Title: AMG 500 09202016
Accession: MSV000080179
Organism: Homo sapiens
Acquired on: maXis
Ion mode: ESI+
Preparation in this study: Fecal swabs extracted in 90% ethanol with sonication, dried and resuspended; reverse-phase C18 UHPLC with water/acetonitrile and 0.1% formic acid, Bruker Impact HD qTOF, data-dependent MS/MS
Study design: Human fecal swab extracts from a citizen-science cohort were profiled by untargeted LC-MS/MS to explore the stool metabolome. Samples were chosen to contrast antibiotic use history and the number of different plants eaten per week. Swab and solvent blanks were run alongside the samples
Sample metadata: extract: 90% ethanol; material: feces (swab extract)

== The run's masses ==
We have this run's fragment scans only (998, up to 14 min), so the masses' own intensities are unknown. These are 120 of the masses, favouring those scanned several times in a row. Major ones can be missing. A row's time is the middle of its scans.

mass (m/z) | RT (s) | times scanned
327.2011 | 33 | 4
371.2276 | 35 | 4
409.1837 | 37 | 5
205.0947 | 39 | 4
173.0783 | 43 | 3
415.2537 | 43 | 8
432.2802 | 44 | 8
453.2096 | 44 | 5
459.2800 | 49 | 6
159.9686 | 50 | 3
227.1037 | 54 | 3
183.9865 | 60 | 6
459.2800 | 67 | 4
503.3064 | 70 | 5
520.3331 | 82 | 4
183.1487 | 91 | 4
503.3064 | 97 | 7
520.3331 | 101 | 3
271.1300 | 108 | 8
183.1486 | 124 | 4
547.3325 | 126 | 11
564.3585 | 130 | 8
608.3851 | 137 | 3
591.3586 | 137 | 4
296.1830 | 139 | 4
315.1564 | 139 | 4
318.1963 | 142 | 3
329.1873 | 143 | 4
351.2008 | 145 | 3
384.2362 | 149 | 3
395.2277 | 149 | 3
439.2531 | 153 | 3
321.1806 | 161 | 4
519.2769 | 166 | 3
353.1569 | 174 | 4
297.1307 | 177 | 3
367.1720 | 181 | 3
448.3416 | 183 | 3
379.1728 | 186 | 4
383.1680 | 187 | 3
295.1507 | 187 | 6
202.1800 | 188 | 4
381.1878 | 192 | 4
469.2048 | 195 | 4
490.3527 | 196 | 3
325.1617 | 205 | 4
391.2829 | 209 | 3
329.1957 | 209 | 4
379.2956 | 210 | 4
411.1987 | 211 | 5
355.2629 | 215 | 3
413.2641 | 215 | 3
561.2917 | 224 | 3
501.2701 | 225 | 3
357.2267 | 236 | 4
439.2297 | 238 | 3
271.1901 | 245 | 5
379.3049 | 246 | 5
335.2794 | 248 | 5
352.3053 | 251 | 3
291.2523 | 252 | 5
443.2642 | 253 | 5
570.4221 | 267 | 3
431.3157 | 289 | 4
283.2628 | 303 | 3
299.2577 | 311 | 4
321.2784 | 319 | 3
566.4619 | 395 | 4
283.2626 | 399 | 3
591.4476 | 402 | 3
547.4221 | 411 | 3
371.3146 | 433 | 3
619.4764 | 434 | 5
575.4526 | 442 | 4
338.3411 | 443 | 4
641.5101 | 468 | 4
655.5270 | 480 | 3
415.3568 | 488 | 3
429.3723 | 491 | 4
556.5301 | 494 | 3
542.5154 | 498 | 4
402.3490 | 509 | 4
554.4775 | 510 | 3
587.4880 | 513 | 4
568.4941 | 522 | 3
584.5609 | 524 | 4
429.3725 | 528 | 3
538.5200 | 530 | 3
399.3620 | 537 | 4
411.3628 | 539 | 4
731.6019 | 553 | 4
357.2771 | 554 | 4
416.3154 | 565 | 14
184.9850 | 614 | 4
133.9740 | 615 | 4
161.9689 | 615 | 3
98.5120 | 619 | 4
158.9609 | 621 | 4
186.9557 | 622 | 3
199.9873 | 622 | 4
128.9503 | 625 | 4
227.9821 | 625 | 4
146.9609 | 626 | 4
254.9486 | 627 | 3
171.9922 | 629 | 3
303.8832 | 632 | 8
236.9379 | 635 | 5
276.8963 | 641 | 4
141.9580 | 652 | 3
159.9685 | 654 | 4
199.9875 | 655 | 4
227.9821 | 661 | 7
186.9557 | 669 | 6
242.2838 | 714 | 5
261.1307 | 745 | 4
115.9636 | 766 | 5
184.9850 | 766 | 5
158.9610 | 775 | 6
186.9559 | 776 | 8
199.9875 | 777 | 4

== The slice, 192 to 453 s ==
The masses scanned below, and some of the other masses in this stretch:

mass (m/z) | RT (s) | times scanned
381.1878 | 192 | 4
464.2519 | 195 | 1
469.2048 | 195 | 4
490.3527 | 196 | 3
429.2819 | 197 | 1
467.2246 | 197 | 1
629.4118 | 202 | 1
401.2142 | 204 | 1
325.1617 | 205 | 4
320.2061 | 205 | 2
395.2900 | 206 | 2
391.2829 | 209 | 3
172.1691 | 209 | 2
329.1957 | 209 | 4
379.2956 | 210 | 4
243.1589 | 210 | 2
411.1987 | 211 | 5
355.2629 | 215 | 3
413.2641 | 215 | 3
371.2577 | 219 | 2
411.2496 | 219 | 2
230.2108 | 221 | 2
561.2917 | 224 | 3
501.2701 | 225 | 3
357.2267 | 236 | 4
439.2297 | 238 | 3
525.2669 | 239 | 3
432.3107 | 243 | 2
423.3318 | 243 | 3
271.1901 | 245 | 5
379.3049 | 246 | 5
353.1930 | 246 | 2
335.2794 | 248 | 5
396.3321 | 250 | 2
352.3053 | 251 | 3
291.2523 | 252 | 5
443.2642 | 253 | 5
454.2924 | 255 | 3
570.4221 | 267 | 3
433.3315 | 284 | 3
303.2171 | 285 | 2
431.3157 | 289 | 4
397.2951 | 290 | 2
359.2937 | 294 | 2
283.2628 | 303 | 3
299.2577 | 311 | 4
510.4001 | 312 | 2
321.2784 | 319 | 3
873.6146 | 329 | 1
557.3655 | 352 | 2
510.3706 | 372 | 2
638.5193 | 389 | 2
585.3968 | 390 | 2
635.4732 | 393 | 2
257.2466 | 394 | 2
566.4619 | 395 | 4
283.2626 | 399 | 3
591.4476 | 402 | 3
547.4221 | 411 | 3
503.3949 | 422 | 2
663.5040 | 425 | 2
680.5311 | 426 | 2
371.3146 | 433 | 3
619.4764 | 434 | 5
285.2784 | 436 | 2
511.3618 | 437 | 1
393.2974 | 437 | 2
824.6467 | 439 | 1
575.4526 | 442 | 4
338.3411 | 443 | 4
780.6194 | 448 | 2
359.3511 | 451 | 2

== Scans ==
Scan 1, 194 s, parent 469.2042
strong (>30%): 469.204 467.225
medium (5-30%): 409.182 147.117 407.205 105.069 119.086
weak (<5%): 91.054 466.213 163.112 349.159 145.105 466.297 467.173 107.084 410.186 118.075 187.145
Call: Ion C21H34NaO10+, likely [M+Na]+ of C21H34O10; structure open. This ion alone may not settle the call. Confidence 0.86.
Peak formulas, by exact mass: 91.054: C7H7+; 105.069: C8H9+; 119.086: C9H11+; 147.117: C11H15+; 163.112: C11H15O+; 407.205: C20H32NaO7+; 409.182: C19H30NaO8+; 469.204: C21H34NaO10+ precursor

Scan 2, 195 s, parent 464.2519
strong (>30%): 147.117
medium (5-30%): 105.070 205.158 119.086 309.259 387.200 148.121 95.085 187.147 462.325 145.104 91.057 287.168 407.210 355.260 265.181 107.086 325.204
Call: Appears at about the same time as scan 1, and together they fit one molecule, C21H34O10, as [M+Na]+ there and [M+NH4]+ here. So this ion is probably C21H38NO10+.
Peak formulas, by exact mass: 95.085: C7H11+; 105.070: C8H9+; 107.086: C8H11+; 119.086: C9H11+; 147.117: C11H15+; 187.147: C14H19+; 205.158: C14H21O+; 265.181: C16H25O3+; 387.200: C19H31O8+

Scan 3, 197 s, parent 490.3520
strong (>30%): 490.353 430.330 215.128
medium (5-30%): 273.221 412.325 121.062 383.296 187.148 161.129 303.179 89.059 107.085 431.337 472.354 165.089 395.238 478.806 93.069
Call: Ion formula probably C29H48NO5+. Confidence 0.65. Class: Steroids and steroid derivatives.
Chance of each structure for C29H47NO5 [M+H]+: CC(=O)OC1CC2C3CCC4C(=O)C(O)CCC4(C)C3CCC2(C)C1C(C)C1NCC(C)CC1O (0.14); other (0.86)
Peak formulas, by exact mass: 93.069: C7H9+; 107.085: C8H11+; 187.148: C14H19+; 215.128: C11H19O4+; 273.221: C19H29O+; 383.296: C26H39O2+; 430.330: C27H44NO3+; 431.337: C27H45NO3+•; 490.353: C29H48NO5+ precursor

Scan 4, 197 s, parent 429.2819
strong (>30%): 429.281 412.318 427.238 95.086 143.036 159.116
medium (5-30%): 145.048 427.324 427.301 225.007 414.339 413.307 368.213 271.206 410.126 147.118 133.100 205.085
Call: Ion formula probably C21H42NaO7+. This ion alone may not settle the call. Some main peaks are unassigned, so the spectrum may be mixed.

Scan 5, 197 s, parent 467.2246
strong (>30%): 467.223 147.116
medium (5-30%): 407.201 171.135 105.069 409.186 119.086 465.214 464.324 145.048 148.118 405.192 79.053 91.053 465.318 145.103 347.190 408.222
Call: Ion C22H36NaO9+, likely [M+Na]+ of C22H36O9; structure open. A better scan would help confirm this. Confidence 0.77.
Peak formulas, by exact mass: 79.053: C6H7+; 105.069: C8H9+; 119.086: C9H11+; 145.048: C6H9O4+; 147.116: C11H15+; 407.201: C20H32NaO7+; 467.223: C22H36NaO9+ precursor

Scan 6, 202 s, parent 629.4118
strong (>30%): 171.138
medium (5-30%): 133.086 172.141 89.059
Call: Tentatively CCCCCCCC(=O)OCCOCCOCCOCCOCCOCCOCCOCCOCCOCCOCCO (C30H60O13, [M+H]+). Confidence 0.68. Class: Fatty Acyls.
Chance of each structure for C30H60O13 [M+H]+: CCCCCCCC(=O)OCCOCCOCCOCCOCCOCCOCCOCCOCCOCCOCCO (0.68); CCCCC(CC)C(=O)OCCOCCOCCOCCOCCOCCOCCOCCOCCOCCOCCO (0.07); other (0.25)
Peak formulas, by exact mass: 89.059: C4H9O2+; 133.086: C6H13O3+; 171.138: C10H19O2+

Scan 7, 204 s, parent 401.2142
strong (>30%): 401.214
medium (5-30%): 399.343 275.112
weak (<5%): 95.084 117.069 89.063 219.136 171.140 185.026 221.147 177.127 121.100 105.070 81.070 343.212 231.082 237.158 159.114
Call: The ion is C18H34NaO8+. A better scan would help confirm this.

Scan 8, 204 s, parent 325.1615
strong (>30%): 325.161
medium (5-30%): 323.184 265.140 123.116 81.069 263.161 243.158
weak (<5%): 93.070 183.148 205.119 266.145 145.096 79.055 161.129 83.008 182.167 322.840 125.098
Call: Ion formula probably C15H26NaO6+. A better scan would help confirm this.

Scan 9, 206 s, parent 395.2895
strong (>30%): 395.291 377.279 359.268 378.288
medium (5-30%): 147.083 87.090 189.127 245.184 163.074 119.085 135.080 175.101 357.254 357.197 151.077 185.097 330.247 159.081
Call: Ion formula probably C22H39N2O4+. Confidence 0.59.
Peak formulas, by exact mass: 119.085: C9H11+; 135.080: C9H11O+; 159.081: C11H11O+; 163.074: C10H11O2+; 189.127: C13H17O+; 359.268: C22H35N2O2+; 377.279: C22H37N2O3+; 378.288: C22H38N2O3+•; 395.291: C22H39N2O4+ precursor

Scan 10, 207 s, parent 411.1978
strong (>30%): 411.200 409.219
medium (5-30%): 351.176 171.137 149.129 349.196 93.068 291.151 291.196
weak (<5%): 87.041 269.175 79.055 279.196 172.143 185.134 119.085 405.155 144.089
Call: Ion formula probably C19H32NaO8+. Confidence 0.58.
Peak formulas, by exact mass: 79.055: C6H7+; 119.085: C9H11+; 171.137: C10H19O2+; 269.175: C15H25O4+; 279.196: C17H27O3+; 291.196: C18H27O3+; 349.196: C18H30NaO5+; 351.176: C17H28NaO6+; 411.200: C19H32NaO8+ precursor

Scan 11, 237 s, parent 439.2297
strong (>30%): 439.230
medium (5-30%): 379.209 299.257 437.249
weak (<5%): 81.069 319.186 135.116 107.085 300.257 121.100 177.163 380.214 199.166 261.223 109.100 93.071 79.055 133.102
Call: Ion C21H36NaO8+, likely [M+Na]+ of C21H36O8; structure open. Confidence 0.97.
Peak formulas, by exact mass: 79.055: C6H7+; 81.069: C6H9+; 107.085: C8H11+; 109.100: C8H13+; 121.100: C9H13+; 135.116: C10H15+; 177.163: C13H21+; 299.257: C18H35O3+; 319.186: C17H28NaO4+; 379.209: C19H32NaO6+; 439.230: C21H36NaO8+ precursor

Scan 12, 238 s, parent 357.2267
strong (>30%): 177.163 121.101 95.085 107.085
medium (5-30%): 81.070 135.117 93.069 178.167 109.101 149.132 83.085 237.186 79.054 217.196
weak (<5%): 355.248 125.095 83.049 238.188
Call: Ion C19H33O6+, likely [M+H]+ of C19H32O6; structure open. Confidence 0.96.
Peak formulas, by exact mass: 79.054: C6H7+; 81.070: C6H9+; 83.049: C5H7O+; 83.085: C6H11+; 93.069: C7H9+; 95.085: C7H11+; 107.085: C8H11+; 109.101: C8H13+; 121.101: C9H13+; 135.117: C10H15+; 149.132: C11H17+; 177.163: C13H21+; 237.186: C15H25O2+

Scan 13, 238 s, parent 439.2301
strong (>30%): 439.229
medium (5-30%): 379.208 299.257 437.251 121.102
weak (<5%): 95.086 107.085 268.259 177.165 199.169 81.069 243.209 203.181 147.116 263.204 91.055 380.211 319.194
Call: Ion C21H36NaO8+, likely [M+Na]+ of C21H36O8; structure open. Confidence 0.96.
Peak formulas, by exact mass: 81.069: C6H9+; 95.086: C7H11+; 107.085: C8H11+; 121.102: C9H13+; 147.116: C11H15+; 199.169: C12H23O2+; 299.257: C18H35O3+; 379.208: C19H32NaO6+; 439.229: C21H36NaO8+ precursor

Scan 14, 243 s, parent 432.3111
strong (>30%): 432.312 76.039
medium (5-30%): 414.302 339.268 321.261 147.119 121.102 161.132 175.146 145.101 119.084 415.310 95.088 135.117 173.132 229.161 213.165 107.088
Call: The ion is C26H42NO4+. Confidence 0.99. Class: Steroids and steroid derivatives.
Peak formulas, by exact mass: 76.039: C2H6NO2+; 121.102: C9H13+; 135.117: C10H15+; 145.101: C11H13+; 161.132: C12H17+; 173.132: C13H17+; 339.268: C24H35O+; 414.302: C26H40NO3+; 415.310: C26H41NO3+•; 432.312: C26H42NO4+ precursor

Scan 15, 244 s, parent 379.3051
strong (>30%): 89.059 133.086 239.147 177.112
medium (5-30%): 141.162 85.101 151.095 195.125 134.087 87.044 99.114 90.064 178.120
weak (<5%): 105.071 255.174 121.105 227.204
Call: Ion C20H43O6+, likely [M+H]+ of C20H42O6; structure open. Confidence 0.97. Class: Organooxygen compounds.
Chance of each structure for C20H42O6 [M+H]+: 2-[2-[2-[2-(2-decoxyethoxy)ethoxy]ethoxy]ethoxy]ethanol, CCCCCCCCCCOCCOCCOCCOCCOCCO (0.43); CCCCCCCCC(C)OCCOCCOCCOCCOCCO (0.17); CCCCCCC(C)CCOCCOCCOCCOCCOCCO (0.04); other (0.36)
Peak formulas, by exact mass: 85.101: C6H13+; 87.044: C4H7O2+; 89.059: C4H9O2+; 105.071: C8H9+; 133.086: C6H13O3+; 177.112: C8H17O4+; 239.147: C10H23O6+

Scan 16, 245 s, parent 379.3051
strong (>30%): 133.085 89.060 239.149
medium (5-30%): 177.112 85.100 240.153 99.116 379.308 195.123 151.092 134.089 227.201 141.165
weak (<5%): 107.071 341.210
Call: Ion C20H43O6+, likely [M+H]+ of C20H42O6; structure open. Confidence 0.97. Class: Organooxygen compounds.
Chance of each structure for C20H42O6 [M+H]+: 2-[2-[2-[2-(2-decoxyethoxy)ethoxy]ethoxy]ethoxy]ethanol, CCCCCCCCCCOCCOCCOCCOCCOCCO (0.43); CCCCCCCCC(C)OCCOCCOCCOCCOCCO (0.17); CCCCCCC(C)CCOCCOCCOCCOCCOCCO (0.04); other (0.36)
Peak formulas, by exact mass: 85.100: C6H13+; 89.060: C4H9O2+; 99.116: C7H15+; 107.071: C4H11O3+; 133.085: C6H13O3+; 177.112: C8H17O4+; 195.123: C8H19O5+; 239.149: C10H23O6+; 379.308: C20H43O6+ precursor

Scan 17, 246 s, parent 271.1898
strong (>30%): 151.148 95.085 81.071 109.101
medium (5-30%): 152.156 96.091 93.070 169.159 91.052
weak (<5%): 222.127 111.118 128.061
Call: Ion C15H27O4+, likely [M+H]+ of C15H26O4; structure open. Confidence 0.92.
Chance of each structure for C15H26O4 [M+H]+: [(Z)-2-acetyloxyundec-5-enyl] acetate, CCCCCC=CCCC(COC(C)=O)OC(C)=O (0.08); CC(=O)OCCC1C(C)(C)CCCC1(C)OC(C)=O (0.04); CCCCCC=CCC(CCOC(C)=O)OC(C)=O (in silico) (0.03); other (0.85)
Peak formulas, by exact mass: 93.070: C7H9+; 95.085: C7H11+; 109.101: C8H13+; 151.148: C11H19+; 169.159: C11H21O+

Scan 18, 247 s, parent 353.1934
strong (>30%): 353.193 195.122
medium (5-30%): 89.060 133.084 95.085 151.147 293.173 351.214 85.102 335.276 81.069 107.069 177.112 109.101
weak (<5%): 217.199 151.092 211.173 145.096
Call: Ion C17H30NaO6+, likely [M+Na]+ of C17H30O6; structure open. Confidence 0.97.
Chance of each structure for C17H30O6 [M+Na]+: CCCCCCCCC(OC(C)=O)C(COC(C)=O)OC(C)=O (in silico) (0.05); 2,2-bis(acetyloxymethyl)nonyl acetate, CCCCCCCC(COC(C)=O)(COC(C)=O)COC(C)=O (0.05); other (0.90)
Peak formulas, by exact mass: 81.069: C6H9+; 85.102: C6H13+; 89.060: C4H9O2+; 95.085: C7H11+; 107.069: C4H11O3+; 109.101: C8H13+; 151.147: C11H19+; 177.112: C8H17O4+; 195.122: C8H19O5+; 293.173: C15H26NaO4+; 353.193: C17H30NaO6+ precursor

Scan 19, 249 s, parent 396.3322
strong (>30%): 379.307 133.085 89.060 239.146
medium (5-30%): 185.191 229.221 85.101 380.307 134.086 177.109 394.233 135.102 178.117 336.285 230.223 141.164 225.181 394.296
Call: Elutes with scan 15, and the two masses fit one molecule, C20H42O6, as [M+H]+ there and [M+NH4]+ here. [M+NH4]+ of C20H42O6; a weak lead is 2-[2-[2-[2-(2-decoxyethoxy)ethoxy]ethoxy]ethoxy]ethanol, CCCCCCCCCCOCCOCCOCCOCCOCCO or something close to it. Confidence 0.51. Class: Organooxygen compounds. A better scan would help confirm this.
Peak formulas, by exact mass: 85.101: C6H13+; 89.060: C4H9O2+; 133.085: C6H13O3+; 135.102: C6H15O3+; 141.164: C10H21+; 379.307: C20H43O6+

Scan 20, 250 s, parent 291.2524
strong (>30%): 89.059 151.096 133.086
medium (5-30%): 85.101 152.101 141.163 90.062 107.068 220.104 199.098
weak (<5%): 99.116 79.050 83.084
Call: Ion C16H35O4+, likely [M+H]+ of C16H34O4; structure open. Confidence 0.96. Class: Organooxygen compounds.
Peak formulas, by exact mass: 83.084: C6H11+; 85.101: C6H13+; 99.116: C7H15+; 141.163: C10H21+; 151.096: C6H15O4+

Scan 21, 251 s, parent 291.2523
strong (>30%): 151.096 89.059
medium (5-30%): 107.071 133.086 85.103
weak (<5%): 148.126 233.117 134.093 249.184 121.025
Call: Ion C16H35O4+, likely [M+H]+ of C16H34O4; structure open. Confidence 0.96. Class: Organooxygen compounds.
Peak formulas, by exact mass: 107.071: C4H11O3+; 151.096: C6H15O4+

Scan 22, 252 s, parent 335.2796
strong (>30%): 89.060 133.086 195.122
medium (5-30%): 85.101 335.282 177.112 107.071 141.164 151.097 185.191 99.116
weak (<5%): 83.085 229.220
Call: The ion is C18H39O5+. Confidence 1.00.
Peak formulas, by exact mass: 83.085: C6H11+; 85.101: C6H13+; 99.116: C7H15+; 107.071: C4H11O3+; 141.164: C10H21+; 151.097: C6H15O4+; 185.191: C12H25O+; 195.122: C8H19O5+

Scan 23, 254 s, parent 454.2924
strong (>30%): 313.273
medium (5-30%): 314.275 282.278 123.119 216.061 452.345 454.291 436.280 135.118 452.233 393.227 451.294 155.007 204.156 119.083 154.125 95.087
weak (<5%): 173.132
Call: Lipid: LPE 16:0 (C21H44NO7P, [M+H]+).
Peak formulas, by exact mass: 135.118: C10H15+; 173.132: C13H17+; 282.278: C18H36NO+; 313.273: C19H37O3+; 436.280: C21H43NO6P+; 454.291: C21H45NO7P+ precursor

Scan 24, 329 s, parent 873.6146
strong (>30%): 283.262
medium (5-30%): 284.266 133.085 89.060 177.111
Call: [M+H]+ of C44H88O16; a weak lead is CCCCCCCCCCCCCCCC(=O)OCCOCCOCCOCCOCCOCCOCCOCCOCCOCCOCCOCCOCCOCCO or something close to it. Confidence 0.62.
Peak formulas, by exact mass: 89.060: C4H9O2+; 133.085: C6H13O3+; 177.111: C8H17O4+; 283.262: C18H35O2+

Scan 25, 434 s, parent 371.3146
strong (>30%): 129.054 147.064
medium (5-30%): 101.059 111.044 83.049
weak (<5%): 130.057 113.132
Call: C22H42O4, seen as [M+H]+. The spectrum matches Di(2-ethylhexyl) adipate, CCCCC(CC)COC(=O)CCCCC(=O)OCC(CC)CCCC (MSI level 2). Class: Lipids and lipid-like molecules > Fatty Acyls.
Peak formulas, by exact mass: 101.059: C5H9O2+; 111.044: C6H7O2+; 129.054: C6H9O3+; 147.064: C6H11O4+

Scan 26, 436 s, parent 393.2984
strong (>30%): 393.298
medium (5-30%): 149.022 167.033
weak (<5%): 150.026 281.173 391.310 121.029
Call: Comes out with scan 25, and the two masses fit one molecule, C22H42O4, as [M+H]+ there and [M+Na]+ here. Without that clue: Ion formula probably C24H41O4+. A better scan would help confirm this.

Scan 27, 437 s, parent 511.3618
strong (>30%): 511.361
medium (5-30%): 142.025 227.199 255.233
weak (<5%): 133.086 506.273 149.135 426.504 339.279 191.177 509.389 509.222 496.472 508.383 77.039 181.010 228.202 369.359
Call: Ion formula probably C27H52NaO7+. This ion alone may not settle the call.

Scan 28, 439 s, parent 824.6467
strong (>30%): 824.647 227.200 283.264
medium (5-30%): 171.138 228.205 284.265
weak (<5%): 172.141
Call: Ion C44H90NO12+, likely [M+NH4]+ of C44H86O12; structure open. Confidence 0.78.
Chance of each structure for C44H86O12 [M+NH4]+: CCCCCCCCCCCCCC(=O)OCCOCCOCCOCCOCCOCCOCCOCCOCCOC(=O)CCCCCCCCCCC (in silico) (0.19); other (0.81)
Peak formulas, by exact mass: 171.138: C10H19O2+; 227.200: C14H27O2+; 283.264: C18H35O2+; 824.647: C44H90NO12+ precursor

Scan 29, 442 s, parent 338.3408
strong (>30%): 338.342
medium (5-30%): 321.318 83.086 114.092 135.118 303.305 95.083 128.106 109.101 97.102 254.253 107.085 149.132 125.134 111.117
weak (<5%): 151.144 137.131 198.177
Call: The ion is C22H44NO+. A better scan would help confirm this.

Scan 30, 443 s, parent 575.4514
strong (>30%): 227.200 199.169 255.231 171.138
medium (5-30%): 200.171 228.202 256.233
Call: [M+H]+ of C32H62O8; probably CCCCCCCCCCCC(=O)OCCOCCOCCOCCOCCOC(=O)CCCCCCCCC or a near isomer. Confidence 0.71. Class: Glycerolipids.
Peak formulas, by exact mass: 171.138: C10H19O2+; 199.169: C12H23O2+; 227.200: C14H27O2+; 255.231: C16H31O2+

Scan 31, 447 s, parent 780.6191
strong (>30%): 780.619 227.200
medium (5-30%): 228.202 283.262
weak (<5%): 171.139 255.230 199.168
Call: Ion formula probably C42H86NO11+. Confidence 0.57.
Chance of each structure for C42H82O11 [M+NH4]+: CCCCCCCCCCCCCC(=O)OCCOCCOCCOCCOCCOCCOCCOCCOC(=O)CCCCCCCCCCC (in silico) (0.14); other (0.86)
Peak formulas, by exact mass: 171.139: C10H19O2+; 199.168: C12H23O2+; 227.200: C14H27O2+; 255.230: C16H31O2+; 283.262: C18H35O2+; 780.619: C42H86NO11+ precursor

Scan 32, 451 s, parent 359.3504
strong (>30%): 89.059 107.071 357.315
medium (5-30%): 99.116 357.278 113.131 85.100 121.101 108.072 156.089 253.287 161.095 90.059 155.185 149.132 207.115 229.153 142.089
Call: Ion formula probably C22H47O3+. A better scan would help confirm this. Confidence 0.76.
Chance of each structure for C22H46O3 [M+H]+: 2-(2-octadecoxyethoxy)ethanol, CCCCCCCCCCCCCCCCCCOCCOCCO (0.11); 2-methoxy-3-octadecoxypropan-1-ol, CCCCCCCCCCCCCCCCCCOCC(CO)OC (0.10); 2-[2-(16-methylheptadecoxy)ethoxy]ethanol, CC(C)CCCCCCCCCCCCCCCOCCOCCO (0.06); 1-methoxy-3-octadecoxypropan-2-ol, CCCCCCCCCCCCCCCCCCOCC(O)COC (0.06); other (0.67)
Peak formulas, by exact mass: 99.116: C7H15+; 107.071: C4H11O3+; 121.101: C9H13+; 149.132: C11H17+; 253.287: C18H37+

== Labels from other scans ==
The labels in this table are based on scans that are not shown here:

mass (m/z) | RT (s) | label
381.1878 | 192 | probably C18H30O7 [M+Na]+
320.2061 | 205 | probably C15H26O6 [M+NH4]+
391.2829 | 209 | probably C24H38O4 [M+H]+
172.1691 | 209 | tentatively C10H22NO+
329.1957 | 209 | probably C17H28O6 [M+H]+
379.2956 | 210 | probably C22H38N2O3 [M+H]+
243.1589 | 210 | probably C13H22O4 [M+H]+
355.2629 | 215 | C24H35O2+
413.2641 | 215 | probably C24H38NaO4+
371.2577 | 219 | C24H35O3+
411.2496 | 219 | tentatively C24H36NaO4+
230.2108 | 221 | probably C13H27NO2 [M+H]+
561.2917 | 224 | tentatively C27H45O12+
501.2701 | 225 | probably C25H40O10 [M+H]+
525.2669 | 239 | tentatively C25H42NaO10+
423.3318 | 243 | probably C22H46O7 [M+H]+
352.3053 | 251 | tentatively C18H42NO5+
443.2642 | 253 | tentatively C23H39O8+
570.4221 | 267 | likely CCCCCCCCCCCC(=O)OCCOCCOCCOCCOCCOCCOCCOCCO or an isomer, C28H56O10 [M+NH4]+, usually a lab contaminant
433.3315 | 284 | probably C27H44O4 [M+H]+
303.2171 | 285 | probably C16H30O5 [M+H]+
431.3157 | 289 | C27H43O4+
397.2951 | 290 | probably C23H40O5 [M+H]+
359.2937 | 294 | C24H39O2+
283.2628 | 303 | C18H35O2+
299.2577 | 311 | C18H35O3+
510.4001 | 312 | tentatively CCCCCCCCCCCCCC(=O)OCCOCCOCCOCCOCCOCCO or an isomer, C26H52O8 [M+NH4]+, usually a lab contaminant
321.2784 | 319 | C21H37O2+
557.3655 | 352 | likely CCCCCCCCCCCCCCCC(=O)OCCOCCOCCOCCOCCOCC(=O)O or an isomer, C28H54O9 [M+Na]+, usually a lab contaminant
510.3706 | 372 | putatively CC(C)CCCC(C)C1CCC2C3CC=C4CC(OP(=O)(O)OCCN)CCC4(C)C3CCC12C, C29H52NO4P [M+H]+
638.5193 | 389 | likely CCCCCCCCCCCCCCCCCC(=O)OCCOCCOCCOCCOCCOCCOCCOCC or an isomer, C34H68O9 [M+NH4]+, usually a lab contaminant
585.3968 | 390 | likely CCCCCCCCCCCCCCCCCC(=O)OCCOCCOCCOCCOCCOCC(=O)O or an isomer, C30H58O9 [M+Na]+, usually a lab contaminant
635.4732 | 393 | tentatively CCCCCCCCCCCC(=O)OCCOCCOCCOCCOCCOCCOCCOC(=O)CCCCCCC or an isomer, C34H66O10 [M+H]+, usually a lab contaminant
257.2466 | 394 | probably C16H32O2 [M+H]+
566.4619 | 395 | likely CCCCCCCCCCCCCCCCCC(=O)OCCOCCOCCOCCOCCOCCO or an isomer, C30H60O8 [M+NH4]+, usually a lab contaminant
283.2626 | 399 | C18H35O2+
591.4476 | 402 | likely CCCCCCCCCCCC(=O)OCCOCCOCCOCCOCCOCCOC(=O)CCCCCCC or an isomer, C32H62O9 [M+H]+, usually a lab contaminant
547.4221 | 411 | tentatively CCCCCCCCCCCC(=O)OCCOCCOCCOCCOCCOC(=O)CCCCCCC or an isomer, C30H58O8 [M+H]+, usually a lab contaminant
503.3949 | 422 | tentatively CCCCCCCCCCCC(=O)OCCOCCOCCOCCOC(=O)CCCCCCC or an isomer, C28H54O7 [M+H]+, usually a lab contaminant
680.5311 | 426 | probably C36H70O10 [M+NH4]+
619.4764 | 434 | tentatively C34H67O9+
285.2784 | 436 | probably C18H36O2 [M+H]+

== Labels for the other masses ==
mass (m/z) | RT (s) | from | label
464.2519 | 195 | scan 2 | probably C21H34O10 [M+NH4]+
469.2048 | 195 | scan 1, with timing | probably [M+Na]+ of the molecule that gives 464.2519 (C21H34O10)
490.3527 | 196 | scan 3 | tentatively C29H48NO5+
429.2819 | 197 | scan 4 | tentatively C21H42NaO7+ (the spectrum may be mixed)
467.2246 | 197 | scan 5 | probably C22H36O9 [M+Na]+
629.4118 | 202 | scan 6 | tentatively CCCCCCCC(=O)OCCOCCOCCOCCOCCOCCOCCOCCOCCOCCOCCO, C30H60O13 [M+H]+, usually a lab contaminant
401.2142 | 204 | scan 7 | probably C18H34NaO8+
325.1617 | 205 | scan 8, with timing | probably [M+Na]+ of the molecule that gives 320.2061 (C15H26O6)
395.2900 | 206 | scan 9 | tentatively C22H39N2O4+
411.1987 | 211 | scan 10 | tentatively C19H32NaO8+
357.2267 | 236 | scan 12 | probably C19H32O6 [M+H]+
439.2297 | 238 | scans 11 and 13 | probably C21H36O8 [M+Na]+
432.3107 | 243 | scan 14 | C26H42NO4+
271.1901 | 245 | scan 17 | probably C15H26O4 [M+H]+
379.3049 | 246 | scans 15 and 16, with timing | probably [M+H]+ of the molecule that gives 396.3321 (C20H42O6), usually a lab contaminant
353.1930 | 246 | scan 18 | probably C17H30O6 [M+Na]+
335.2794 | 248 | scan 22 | C18H39O5+
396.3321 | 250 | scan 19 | tentatively 2-[2-[2-[2-(2-decoxyethoxy)ethoxy]ethoxy]ethoxy]ethanol or an isomer, C20H42O6 [M+NH4]+, usually a lab contaminant
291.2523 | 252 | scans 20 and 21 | probably C16H34O4 [M+H]+
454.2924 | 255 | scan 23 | LPE 16:0, C21H44NO7P [M+H]+
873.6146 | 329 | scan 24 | tentatively CCCCCCCCCCCCCCCC(=O)OCCOCCOCCOCCOCCOCCOCCOCCOCCOCCOCCOCCOCCOCCO or an isomer, C44H88O16 [M+H]+, usually a lab contaminant
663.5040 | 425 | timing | probably [M+H]+ of the molecule that gives 680.5311 (C36H70O10)
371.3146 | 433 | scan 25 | putatively Di(2-ethylhexyl) adipate, C22H42O4 [M+H]+, usually a lab contaminant
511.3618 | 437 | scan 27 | tentatively C27H52NaO7+
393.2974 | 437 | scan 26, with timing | tentatively C24H41O4+, though it may just be [M+Na]+ of the molecule that gives 371.3146 (putatively Di(2-ethylhexyl) adipate), usually a lab contaminant
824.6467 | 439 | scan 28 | probably C44H86O12 [M+NH4]+
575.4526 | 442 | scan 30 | likely CCCCCCCCCCCC(=O)OCCOCCOCCOCCOCCOC(=O)CCCCCCCCC or an isomer, C32H62O8 [M+H]+, usually a lab contaminant
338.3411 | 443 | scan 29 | probably C22H44NO+
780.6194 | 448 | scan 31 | tentatively C42H86NO11+
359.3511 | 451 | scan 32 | tentatively C22H47O3+

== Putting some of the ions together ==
- At 195 s, 2 masses probably come from one molecule, C21H34O10: 464.2519 [M+NH4]+ and 469.2048 [M+Na]+.
- At 205 s, 2 masses probably come from one molecule, C15H26O6: 320.2061 [M+NH4]+ and 325.1617 [M+Na]+.
- At 250 s, 2 masses probably come from one molecule, tentatively 2-[2-[2-[2-(2-decoxyethoxy)ethoxy]ethoxy]ethoxy]ethanol or an isomer (C20H42O6), usually a lab contaminant: 396.3321 [M+NH4]+ and 379.3049 [M+H]+.
- At 426 s, 2 masses probably come from one molecule, C36H70O10: 680.5311 [M+NH4]+ and 663.5040 [M+H]+.